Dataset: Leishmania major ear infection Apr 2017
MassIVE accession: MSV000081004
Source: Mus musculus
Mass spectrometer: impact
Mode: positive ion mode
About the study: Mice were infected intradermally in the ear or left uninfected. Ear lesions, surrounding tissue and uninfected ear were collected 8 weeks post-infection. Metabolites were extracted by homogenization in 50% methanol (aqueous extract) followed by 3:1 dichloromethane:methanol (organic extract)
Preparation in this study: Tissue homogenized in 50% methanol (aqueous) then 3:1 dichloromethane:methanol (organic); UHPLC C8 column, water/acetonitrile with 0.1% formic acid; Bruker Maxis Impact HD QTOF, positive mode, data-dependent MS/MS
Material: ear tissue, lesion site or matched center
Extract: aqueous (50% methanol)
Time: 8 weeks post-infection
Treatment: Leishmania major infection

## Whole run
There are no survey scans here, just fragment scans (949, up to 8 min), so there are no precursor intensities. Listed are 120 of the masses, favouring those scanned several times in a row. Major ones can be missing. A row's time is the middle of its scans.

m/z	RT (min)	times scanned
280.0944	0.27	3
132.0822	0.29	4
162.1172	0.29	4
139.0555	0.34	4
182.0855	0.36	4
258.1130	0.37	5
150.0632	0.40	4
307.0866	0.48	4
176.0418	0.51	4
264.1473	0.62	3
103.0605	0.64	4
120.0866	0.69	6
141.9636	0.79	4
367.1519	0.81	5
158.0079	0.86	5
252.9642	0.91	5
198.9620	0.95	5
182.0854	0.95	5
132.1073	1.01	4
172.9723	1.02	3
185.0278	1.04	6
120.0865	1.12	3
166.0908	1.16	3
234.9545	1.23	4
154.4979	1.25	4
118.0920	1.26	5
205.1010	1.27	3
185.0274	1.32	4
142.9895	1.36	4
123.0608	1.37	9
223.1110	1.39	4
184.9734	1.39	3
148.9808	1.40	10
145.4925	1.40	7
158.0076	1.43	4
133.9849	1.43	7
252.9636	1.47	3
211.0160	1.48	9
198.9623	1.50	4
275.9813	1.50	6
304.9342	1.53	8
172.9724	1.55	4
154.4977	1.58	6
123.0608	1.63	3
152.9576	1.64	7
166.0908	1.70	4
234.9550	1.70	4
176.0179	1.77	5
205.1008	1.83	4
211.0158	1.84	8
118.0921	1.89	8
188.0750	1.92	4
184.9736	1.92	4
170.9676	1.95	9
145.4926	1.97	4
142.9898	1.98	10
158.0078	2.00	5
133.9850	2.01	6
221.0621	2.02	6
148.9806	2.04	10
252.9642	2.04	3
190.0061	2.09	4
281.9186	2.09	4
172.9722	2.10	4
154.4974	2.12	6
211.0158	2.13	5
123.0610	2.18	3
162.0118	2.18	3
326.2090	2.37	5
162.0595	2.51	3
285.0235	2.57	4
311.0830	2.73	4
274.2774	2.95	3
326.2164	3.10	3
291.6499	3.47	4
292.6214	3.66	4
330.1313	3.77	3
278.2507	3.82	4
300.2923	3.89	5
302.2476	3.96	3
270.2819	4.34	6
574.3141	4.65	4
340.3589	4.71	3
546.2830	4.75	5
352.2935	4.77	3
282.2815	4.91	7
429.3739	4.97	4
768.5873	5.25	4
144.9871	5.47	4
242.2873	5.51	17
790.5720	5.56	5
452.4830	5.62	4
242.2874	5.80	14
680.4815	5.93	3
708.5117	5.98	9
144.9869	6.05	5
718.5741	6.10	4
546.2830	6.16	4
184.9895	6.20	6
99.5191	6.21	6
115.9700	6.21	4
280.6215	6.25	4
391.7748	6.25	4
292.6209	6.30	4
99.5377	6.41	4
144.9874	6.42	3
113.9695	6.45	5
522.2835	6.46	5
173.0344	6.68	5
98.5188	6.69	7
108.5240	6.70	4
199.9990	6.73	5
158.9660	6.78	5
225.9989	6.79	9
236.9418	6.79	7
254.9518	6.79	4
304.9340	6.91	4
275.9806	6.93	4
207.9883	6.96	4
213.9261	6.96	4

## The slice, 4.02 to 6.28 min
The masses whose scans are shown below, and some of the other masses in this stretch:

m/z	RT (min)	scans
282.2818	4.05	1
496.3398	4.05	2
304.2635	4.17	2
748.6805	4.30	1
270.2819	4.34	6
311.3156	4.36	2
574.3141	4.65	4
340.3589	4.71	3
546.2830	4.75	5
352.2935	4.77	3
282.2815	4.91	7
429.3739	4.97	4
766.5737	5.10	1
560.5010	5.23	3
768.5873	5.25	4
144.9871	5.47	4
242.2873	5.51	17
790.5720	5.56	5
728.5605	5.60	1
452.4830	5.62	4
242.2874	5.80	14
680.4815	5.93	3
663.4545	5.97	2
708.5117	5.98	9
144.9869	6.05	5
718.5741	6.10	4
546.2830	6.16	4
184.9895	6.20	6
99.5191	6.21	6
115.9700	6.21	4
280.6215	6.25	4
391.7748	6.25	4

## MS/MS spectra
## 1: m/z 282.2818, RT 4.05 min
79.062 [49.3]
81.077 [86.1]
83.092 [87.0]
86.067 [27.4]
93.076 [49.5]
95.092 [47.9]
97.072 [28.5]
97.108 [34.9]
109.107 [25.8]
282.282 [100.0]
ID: No annotation.

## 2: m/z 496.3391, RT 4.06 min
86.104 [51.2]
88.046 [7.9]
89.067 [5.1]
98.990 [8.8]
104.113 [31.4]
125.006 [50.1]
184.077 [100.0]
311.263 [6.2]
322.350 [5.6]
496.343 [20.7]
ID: Ion formula C24H51NO7P+; adduct and structure open. Some main peaks are unassigned, so the spectrum may be mixed.

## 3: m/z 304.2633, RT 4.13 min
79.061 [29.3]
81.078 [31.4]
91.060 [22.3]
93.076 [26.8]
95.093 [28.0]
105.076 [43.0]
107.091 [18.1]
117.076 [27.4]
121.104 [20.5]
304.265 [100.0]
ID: Best ion formula, uncertain: C20H34NO+. A better scan would help confirm this. Some main peaks are unassigned, so the spectrum may be mixed.

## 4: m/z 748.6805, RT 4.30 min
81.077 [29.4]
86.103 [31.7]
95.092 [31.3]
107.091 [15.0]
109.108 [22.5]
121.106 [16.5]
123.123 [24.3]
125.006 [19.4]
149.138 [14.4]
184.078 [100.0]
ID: Best ion formula, uncertain: C47H90NO5+. Some main peaks are unassigned, so the spectrum may be mixed.

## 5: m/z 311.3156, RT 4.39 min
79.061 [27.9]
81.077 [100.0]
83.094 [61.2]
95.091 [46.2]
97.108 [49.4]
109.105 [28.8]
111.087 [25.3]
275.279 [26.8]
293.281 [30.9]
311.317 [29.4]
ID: No annotation.

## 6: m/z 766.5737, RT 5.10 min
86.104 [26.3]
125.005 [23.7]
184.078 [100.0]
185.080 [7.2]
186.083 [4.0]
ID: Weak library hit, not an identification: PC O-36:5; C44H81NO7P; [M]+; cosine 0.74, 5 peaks.

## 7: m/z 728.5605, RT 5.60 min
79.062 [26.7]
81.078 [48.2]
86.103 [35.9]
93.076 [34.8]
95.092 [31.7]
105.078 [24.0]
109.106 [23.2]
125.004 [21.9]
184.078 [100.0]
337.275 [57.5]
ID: Best ion formula, uncertain: C41H79NO7P+.

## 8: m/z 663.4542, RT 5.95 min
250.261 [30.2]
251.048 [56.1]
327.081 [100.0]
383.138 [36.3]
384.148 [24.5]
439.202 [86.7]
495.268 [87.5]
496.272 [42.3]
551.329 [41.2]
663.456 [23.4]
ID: Likely formula C42H63O4P ([M+H]+, ion C42H64O4P+). (p = 0.75). Class: Organic phosphoric acids and derivatives.
Peak formulas, by exact mass:
663.456 = C42H64O4P+ (precursor)
551.329 = C34H48O4P+
495.268 = C30H40O4P+
439.202 = C26H32O4P+
Ranked candidates for C42H63O4P [M+H]+:
8% Tris(2,4-di-tert-butylphenyl)phosphate, CC(C)(C)c1ccc(OP(=O)(Oc2ccc(C(C)(C)C)cc2C(C)(C)C)Oc2ccc(C(C)(C)C)cc2C(C)(C)C)c(C(C)(C)C)c1
5% tris[4-(2-methylheptan-2-yl)phenyl] phosphate, CCCCCC(C)(C)c1ccc(OP(=O)(Oc2ccc(C(C)(C)CCCCC)cc2)Oc2ccc(C(C)(C)CCCCC)cc2)cc1
3% tris(2,6-ditert-butylphenyl) phosphate, CC(C)(C)c1cccc(C(C)(C)C)c1OP(=O)(Oc1c(C(C)(C)C)cccc1C(C)(C)C)Oc1c(C(C)(C)C)cccc1C(C)(C)C
84% other

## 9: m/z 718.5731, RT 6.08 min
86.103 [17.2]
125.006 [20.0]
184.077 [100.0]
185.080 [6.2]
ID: Likely formula C40H80NO7P ([M+H]+, ion C40H81NO7P+). (p = 0.85). Class: Glycerophospholipids. A better scan would help confirm this.
Peak formulas, by exact mass:
184.077 = C12H10NO+

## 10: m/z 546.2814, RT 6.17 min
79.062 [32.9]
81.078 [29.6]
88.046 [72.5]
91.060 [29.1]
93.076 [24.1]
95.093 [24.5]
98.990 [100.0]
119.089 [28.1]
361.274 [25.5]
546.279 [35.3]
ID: Best ion formula, uncertain: C26H45NO9P+. A better scan would help confirm this.

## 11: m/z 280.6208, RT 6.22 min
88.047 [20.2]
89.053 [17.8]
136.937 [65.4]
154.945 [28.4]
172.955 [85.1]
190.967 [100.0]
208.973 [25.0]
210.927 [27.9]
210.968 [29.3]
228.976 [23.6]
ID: Likely inorganic or metal-containing ion. A better scan would help confirm this. (p = 0.78)

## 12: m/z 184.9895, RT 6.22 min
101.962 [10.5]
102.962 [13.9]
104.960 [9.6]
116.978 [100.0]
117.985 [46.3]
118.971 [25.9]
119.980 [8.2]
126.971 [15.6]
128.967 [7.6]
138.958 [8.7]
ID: Likely inorganic or metal-containing ion. (p = 0.80)

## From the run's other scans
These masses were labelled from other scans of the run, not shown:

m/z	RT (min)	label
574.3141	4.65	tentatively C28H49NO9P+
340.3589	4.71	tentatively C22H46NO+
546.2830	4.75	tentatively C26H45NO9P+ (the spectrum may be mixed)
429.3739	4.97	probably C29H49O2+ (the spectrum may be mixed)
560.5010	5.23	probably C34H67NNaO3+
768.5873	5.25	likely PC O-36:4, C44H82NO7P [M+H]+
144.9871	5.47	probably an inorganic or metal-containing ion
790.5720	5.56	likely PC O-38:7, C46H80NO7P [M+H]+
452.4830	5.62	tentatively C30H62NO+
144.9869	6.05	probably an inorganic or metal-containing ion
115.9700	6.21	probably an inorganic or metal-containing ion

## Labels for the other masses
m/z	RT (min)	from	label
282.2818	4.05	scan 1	unassigned
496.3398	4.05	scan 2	probably C24H51NO7P+ (the spectrum may be mixed)
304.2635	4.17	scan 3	tentatively C20H34NO+ (the spectrum may be mixed)
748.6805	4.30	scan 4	tentatively C47H90NO5+ (the spectrum may be mixed)
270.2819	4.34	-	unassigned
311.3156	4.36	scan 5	unassigned
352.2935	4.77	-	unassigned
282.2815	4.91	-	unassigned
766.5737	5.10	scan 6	unassigned
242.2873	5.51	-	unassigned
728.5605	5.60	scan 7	tentatively C41H79NO7P+
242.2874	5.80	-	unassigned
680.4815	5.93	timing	probably [M+NH4]+ of the molecule that gives 663.4545 (C42H63O4P)
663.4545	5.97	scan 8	probably C42H63O4P [M+H]+
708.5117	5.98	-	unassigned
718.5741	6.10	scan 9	probably C40H80NO7P [M+H]+
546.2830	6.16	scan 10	tentatively C26H45NO9P+
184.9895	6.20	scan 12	probably an inorganic or metal-containing ion
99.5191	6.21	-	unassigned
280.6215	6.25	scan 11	probably an inorganic or metal-containing ion
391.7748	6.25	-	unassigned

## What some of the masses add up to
- At 5.97 min, 2 masses probably come from one molecule, C42H63O4P: 663.4545 [M+H]+ and 680.4815 [M+NH4]+.